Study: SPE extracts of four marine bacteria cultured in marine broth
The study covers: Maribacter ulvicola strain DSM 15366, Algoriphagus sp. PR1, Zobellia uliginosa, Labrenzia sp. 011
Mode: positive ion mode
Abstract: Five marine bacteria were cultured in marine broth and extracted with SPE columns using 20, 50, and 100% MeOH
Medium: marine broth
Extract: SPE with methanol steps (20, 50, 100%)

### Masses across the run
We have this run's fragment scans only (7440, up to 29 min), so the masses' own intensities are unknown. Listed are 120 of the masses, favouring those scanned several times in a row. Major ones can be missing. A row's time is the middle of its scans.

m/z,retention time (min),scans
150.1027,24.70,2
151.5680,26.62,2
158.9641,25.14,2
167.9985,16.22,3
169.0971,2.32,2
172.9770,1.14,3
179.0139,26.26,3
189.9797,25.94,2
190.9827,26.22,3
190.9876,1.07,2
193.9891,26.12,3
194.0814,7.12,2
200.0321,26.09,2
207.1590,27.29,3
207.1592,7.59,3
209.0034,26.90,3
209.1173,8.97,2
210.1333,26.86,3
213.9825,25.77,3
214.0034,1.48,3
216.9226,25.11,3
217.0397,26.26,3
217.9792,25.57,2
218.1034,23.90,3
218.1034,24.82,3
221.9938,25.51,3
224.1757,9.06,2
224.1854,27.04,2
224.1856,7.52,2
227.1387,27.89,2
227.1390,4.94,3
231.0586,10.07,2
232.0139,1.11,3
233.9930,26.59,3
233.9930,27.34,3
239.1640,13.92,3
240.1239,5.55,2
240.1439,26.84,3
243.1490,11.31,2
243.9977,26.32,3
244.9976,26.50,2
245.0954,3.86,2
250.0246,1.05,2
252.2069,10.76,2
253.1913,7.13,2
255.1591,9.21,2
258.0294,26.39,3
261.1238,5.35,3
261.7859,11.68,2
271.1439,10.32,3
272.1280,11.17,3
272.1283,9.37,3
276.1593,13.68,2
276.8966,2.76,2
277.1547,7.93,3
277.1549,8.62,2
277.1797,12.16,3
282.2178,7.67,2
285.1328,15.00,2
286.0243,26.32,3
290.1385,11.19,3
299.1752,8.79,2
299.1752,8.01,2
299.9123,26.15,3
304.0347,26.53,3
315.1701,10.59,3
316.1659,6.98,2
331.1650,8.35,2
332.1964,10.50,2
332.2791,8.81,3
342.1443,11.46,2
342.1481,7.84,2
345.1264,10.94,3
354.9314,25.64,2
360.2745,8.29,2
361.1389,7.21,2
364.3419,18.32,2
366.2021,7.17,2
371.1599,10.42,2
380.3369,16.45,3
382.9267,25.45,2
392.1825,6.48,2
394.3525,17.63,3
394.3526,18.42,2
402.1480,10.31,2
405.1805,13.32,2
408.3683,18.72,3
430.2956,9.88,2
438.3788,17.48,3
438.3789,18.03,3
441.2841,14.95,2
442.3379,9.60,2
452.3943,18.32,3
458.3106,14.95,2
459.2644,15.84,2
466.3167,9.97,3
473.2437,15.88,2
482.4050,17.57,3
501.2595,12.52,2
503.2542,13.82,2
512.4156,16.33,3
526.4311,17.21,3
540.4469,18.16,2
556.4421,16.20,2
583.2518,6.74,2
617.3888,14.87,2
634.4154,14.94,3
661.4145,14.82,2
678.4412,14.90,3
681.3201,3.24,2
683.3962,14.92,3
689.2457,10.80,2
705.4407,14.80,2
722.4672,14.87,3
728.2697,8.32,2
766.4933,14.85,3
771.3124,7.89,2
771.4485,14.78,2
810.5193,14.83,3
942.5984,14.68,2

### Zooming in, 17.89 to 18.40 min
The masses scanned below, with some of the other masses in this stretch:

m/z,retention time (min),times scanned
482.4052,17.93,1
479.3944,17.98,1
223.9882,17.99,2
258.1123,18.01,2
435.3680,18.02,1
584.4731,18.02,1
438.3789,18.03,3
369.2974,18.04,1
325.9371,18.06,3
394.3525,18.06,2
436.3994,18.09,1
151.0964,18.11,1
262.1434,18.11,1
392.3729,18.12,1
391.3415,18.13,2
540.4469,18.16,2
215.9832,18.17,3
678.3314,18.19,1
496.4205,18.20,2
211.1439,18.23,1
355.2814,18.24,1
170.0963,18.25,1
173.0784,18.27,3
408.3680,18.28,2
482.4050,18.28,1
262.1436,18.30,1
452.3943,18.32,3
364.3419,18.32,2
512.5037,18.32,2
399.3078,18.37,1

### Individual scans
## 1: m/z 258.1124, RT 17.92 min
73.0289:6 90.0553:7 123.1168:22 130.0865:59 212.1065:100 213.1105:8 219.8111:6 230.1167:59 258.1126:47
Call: Ion formula C15H16NO3+; adduct and structure open.
Structure candidates for C15H15NO3 [M+H]+, most likely first:
CC1(C)CCn2cc(C(=O)C(=O)O)c3cccc1c32: 0.04
tolmetin, Cc1ccc(C(=O)c2ccc(CC(=O)O)n2C)cc1: 0.04
CC1(C)CCc2cccc3c(C(=O)C(=O)O)cn1c23: 0.04
something else: 0.88
Peaks:
m/z 73.0289 C3H5O2+
m/z 90.0553 C3H8NO2+
m/z 212.1065 C14H14NO+
m/z 230.1167 C14H16NO2+
m/z 258.1126 C15H16NO3+ (precursor)

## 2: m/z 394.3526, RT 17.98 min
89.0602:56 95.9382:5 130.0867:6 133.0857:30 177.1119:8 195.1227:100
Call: Ion C21H48NO5+, likely [M+NH4]+ of C21H44O5; structure open.
Structure candidates for C21H44O5 [M+NH4]+, most likely first:
2-[2-[2-(2-tridecoxyethoxy)ethoxy]ethoxy]ethanol, CCCCCCCCCCCCCOCCOCCOCCOCCO: 0.13
2-[2-[2-(2-tridecan-7-yloxyethoxy)ethoxy]ethoxy]ethanol, CCCCCCC(CCCCCC)OCCOCCOCCOCCO: 0.06
CCCCCCCCCCCC(C)OCCOCCOCCOCCO (in silico): 0.04
something else: 0.77
Peaks:
m/z 195.1227 C8H19O5+

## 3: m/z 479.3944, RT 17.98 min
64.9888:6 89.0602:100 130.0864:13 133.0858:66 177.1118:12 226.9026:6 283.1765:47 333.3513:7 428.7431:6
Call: Ion C26H55O7+, likely [M+H]+ of C26H54O7; structure open.
Structure candidates for C26H54O7 [M+H]+, most likely first:
3,6,9,12,15,18-Hexaoxadotriacontan-1-ol, CCCCCCCCCCCCCCOCCOCCOCCOCCOCCOCCO: 0.29
CCCCCCCCCCCCC(C)OCCOCCOCCOCCOCCOCCO (in silico): 0.05
something else: 0.66
Peaks:
m/z 283.1765 C12H27O7+
m/z 333.3513 C24H45+

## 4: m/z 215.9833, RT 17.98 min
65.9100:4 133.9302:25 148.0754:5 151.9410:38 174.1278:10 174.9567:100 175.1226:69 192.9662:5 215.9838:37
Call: Likely inorganic or metal-containing ion.

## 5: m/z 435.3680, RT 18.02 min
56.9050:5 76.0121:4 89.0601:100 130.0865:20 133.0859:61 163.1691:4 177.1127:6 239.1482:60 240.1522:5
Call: Tentatively CCCCCCCCCCCCCCOCCOCCOCCOCCOCCO or a related isomer (C24H50O6, [M+H]+). Likely class: Organooxygen compounds.
Peaks:
m/z 239.1482 C10H23O6+

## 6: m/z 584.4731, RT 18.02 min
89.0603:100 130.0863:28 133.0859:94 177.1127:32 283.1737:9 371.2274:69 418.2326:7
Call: Ion formula C30H66NO9+; adduct and structure open. Likely class: Organooxygen compounds.
Peaks:
m/z 89.0603 C4H9O2+
m/z 133.0859 C6H13O3+
m/z 177.1127 C8H17O4+
m/z 283.1737 C12H27O7+
m/z 371.2274 C16H35O9+

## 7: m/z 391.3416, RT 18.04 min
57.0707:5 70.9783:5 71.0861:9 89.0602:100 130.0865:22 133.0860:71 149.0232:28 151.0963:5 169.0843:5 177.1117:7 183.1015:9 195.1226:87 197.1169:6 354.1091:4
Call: [M+H]+ of C22H46O5; probably 2-[2-[2-(2-tetradecoxyethoxy)ethoxy]ethoxy]ethanol, CCCCCCCCCCCCCCOCCOCCOCCOCCO or a near isomer.
Peaks:
m/z 57.0707 C4H9+
m/z 71.0861 C5H11+
m/z 151.0963 C6H15O4+
m/z 195.1226 C8H19O5+

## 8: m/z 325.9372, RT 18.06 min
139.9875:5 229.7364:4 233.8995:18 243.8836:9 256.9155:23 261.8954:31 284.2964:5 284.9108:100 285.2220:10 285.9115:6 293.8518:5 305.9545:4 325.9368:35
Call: Likely inorganic or metal-containing ion.

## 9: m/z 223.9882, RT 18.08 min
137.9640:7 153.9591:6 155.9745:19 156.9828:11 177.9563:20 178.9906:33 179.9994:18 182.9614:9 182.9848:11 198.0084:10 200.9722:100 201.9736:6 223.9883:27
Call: Likely inorganic or metal-containing ion.

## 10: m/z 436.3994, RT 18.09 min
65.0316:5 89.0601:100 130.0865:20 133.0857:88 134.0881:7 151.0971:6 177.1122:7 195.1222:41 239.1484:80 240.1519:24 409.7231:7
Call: Ion formula probably C24H54NO5+.
Peaks:
m/z 151.0971 C6H15O4+
m/z 195.1222 C8H19O5+

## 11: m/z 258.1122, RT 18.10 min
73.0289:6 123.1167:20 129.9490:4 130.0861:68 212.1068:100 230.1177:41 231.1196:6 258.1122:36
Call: Ion formula C15H16NO3+; adduct and structure open.
Structure candidates for C15H15NO3 [M+H]+, most likely first:
CC1(C)CCn2cc(C(=O)C(=O)O)c3cccc1c32: 0.04
tolmetin, Cc1ccc(C(=O)c2ccc(CC(=O)O)n2C)cc1: 0.04
CC1(C)CCc2cccc3c(C(=O)C(=O)O)cn1c23: 0.04
something else: 0.88
Peaks:
m/z 73.0289 C3H5O2+
m/z 212.1068 C14H14NO+
m/z 230.1177 C14H16NO2+
m/z 258.1122 C15H16NO3+ (precursor)

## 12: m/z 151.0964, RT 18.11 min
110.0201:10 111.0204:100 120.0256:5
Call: Ion formula probably C6H15O4+. Much of the strong signal is not assigned to this ion.

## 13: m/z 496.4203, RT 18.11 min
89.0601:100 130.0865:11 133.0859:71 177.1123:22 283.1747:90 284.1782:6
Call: Ion C26H58NO7+, likely [M+NH4]+ of C26H54O7; structure open. Likely class: Organooxygen compounds.
Peaks:
m/z 283.1747 C12H27O7+

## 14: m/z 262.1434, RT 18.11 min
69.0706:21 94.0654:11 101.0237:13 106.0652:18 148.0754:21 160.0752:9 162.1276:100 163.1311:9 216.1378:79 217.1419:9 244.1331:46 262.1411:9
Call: Ion C15H20NO3+, likely [M+H]+ of C15H19NO3; structure open.
Peaks:
m/z 69.0706 C5H9+
m/z 94.0654 C6H8N+
m/z 101.0237 C4H5O3+
m/z 106.0652 C7H8N+
m/z 148.0754 C9H10NO+
m/z 160.0752 C10H10NO+
m/z 162.1276 C11H16N+
m/z 216.1378 C14H18NO+
m/z 244.1331 C15H18NO2+
m/z 262.1411 C15H20NO3+ (precursor)

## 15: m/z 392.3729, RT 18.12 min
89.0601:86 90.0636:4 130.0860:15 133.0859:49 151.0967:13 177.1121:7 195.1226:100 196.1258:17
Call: Ion formula probably C22H50NO4+.
Peaks:
m/z 151.0967 C6H15O4+

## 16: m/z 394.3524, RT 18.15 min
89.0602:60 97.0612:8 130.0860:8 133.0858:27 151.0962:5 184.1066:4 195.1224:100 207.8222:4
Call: Ion C21H48NO5+, likely [M+NH4]+ of C21H44O5; structure open.
Structure candidates for C21H44O5 [M+NH4]+, most likely first:
2-[2-[2-(2-tridecoxyethoxy)ethoxy]ethoxy]ethanol, CCCCCCCCCCCCCOCCOCCOCCOCCO: 0.13
2-[2-[2-(2-tridecan-7-yloxyethoxy)ethoxy]ethoxy]ethanol, CCCCCCC(CCCCCC)OCCOCCOCCOCCO: 0.06
CCCCCCCCCCCC(C)OCCOCCOCCOCCO (in silico): 0.04
something else: 0.77
Peaks:
m/z 151.0962 C6H15O4+
m/z 195.1224 C8H19O5+

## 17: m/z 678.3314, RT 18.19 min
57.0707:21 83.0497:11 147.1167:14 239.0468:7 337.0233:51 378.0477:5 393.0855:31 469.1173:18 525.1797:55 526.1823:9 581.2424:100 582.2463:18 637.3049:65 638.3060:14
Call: Small ions: 147.1167 C11H15+, 83.0497 C5H7O+, 57.0707 C4H9+. Formula: undetermined. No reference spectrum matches.

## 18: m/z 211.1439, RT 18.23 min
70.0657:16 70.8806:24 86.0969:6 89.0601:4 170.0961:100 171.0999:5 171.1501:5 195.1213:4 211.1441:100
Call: Ion formula probably C11H19N2O2+. This spectrum alone may not be enough to confirm it. Much of the strong signal is not assigned to this ion.

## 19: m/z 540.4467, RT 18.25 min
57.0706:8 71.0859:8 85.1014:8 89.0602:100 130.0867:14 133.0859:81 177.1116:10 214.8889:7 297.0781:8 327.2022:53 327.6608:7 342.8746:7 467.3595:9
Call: Tentatively CCCCCCCCCCCCCCOCCOCCOCCOCCOCCOCCOCCO or a related isomer (C28H58O8, [M+NH4]+). Likely class: Organooxygen compounds.
Peaks:
m/z 57.0706 C4H9+
m/z 71.0859 C5H11+
m/z 85.1014 C6H13+
m/z 327.2022 C14H31O8+
m/z 467.3595 C24H51O8+

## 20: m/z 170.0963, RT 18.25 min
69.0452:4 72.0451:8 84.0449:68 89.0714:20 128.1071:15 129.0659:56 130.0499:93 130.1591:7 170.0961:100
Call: Ion formula probably C12H12N+. Much of the strong signal is not assigned to this ion.

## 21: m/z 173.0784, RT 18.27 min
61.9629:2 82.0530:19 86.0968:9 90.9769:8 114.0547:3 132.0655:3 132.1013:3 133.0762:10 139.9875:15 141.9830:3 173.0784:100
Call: Small ions: 132.0655 C5H10NO3+, 114.0547 C5H8NO2+. Formula: undetermined. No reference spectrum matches.

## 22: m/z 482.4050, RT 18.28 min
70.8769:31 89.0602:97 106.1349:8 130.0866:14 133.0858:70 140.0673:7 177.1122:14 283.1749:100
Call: Ion C25H56NO7+, likely [M+NH4]+ of C25H52O7; structure open.
Structure candidates for C25H52O7 [M+NH4]+, most likely first:
CCCCCCCCCCCCCOCCOCCOCCOCCOCCOCCO: 0.28
CCCCCCCCCCCC(C)OCCOCCOCCOCCOCCOCCO (in silico): 0.06
something else: 0.66
Peaks:
m/z 283.1749 C12H27O7+

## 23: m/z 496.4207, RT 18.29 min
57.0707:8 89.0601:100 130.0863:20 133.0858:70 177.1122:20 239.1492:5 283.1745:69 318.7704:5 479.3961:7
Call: Ion C26H58NO7+, likely [M+NH4]+ of C26H54O7; structure open.
Peaks:
m/z 57.0707 C4H9+
m/z 239.1492 C10H23O6+
m/z 283.1745 C12H27O7+
m/z 479.3961 C26H55O7+

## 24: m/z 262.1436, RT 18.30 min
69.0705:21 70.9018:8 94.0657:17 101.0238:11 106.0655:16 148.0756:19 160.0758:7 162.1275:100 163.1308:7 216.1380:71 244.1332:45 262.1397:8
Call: Ion C15H20NO3+, likely [M+H]+ of C15H19NO3; structure open.
Peaks:
m/z 69.0705 C5H9+
m/z 94.0657 C6H8N+
m/z 101.0238 C4H5O3+
m/z 106.0655 C7H8N+
m/z 148.0756 C9H10NO+
m/z 160.0758 C10H10NO+
m/z 162.1275 C11H16N+
m/z 216.1380 C14H18NO+
m/z 244.1332 C15H18NO2+

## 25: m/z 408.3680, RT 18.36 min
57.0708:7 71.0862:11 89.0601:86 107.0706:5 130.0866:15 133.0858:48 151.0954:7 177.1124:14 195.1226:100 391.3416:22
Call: Ion C22H50NO5+, likely [M+NH4]+ of C22H46O5; structure open. Likely class: Organooxygen compounds.
Structure candidates for C22H46O5 [M+NH4]+, most likely first:
2-[2-[2-(2-tetradecoxyethoxy)ethoxy]ethoxy]ethanol, CCCCCCCCCCCCCCOCCOCCOCCOCCO: 0.30
CCCCCCCCCCCCC(C)OCCOCCOCCOCCO (in silico): 0.03
something else: 0.67
Peaks:
m/z 57.0708 C4H9+
m/z 71.0862 C5H11+
m/z 107.0706 C4H11O3+
m/z 195.1226 C8H19O5+
m/z 391.3416 C22H47O5+

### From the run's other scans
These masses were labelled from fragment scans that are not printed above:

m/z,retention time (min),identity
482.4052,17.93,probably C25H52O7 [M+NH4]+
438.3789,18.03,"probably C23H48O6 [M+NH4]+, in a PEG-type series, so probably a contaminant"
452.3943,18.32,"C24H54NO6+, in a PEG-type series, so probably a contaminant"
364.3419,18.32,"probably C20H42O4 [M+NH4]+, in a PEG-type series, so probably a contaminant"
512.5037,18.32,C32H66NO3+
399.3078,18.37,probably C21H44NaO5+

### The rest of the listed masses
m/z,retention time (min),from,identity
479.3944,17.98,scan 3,probably C26H54O7 [M+H]+
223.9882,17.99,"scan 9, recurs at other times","probably an inorganic or metal-containing ion (perhaps background, or a peak's tail)"
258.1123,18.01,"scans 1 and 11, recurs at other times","C15H16NO3+ (perhaps background, or a peak's tail)"
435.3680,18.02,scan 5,"tentatively CCCCCCCCCCCCCCOCCOCCOCCOCCOCCO or an isomer, C24H50O6 [M+H]+, usually a lab contaminant"
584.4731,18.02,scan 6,C30H66NO9+
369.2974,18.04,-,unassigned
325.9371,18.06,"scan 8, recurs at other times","probably an inorganic or metal-containing ion (perhaps background, or a peak's tail)"
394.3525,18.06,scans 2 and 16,"probably C21H44O5 [M+NH4]+, in a PEG-type series, so probably a contaminant"
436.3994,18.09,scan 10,tentatively C24H54NO5+
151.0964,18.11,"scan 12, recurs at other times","tentatively C6H15O4+ (the spectrum may be mixed) (perhaps background, or a peak's tail)"
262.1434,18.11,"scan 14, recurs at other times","probably C15H19NO3 [M+H]+ (perhaps background, or a peak's tail)"
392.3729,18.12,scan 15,tentatively C22H50NO4+
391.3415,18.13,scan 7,"likely 2-[2-[2-(2-tetradecoxyethoxy)ethoxy]ethoxy]ethanol or an isomer, C22H46O5 [M+H]+, usually a lab contaminant"
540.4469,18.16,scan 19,"tentatively CCCCCCCCCCCCCCOCCOCCOCCOCCOCCOCCOCCO or an isomer, C28H58O8 [M+NH4]+, usually a lab contaminant"
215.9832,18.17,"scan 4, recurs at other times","probably an inorganic or metal-containing ion (perhaps background, or a peak's tail)"
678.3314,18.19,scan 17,unassigned
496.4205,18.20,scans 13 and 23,"probably C26H54O7 [M+NH4]+, in a PEG-type series, so probably a contaminant"
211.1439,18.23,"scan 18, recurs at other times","tentatively C11H19N2O2+ (the spectrum may be mixed) (perhaps background, or a peak's tail)"
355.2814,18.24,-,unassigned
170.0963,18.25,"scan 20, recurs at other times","tentatively C12H12N+ (the spectrum may be mixed) (perhaps background, or a peak's tail)"
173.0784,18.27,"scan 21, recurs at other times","unassigned (perhaps background, or a peak's tail)"
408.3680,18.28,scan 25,"probably C22H46O5 [M+NH4]+, in a PEG-type series, so probably a contaminant"
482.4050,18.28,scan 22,"probably C25H52O7 [M+NH4]+, in a PEG-type series, so probably a contaminant"
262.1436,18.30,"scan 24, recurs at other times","probably C15H19NO3 [M+H]+ (perhaps background, or a peak's tail)"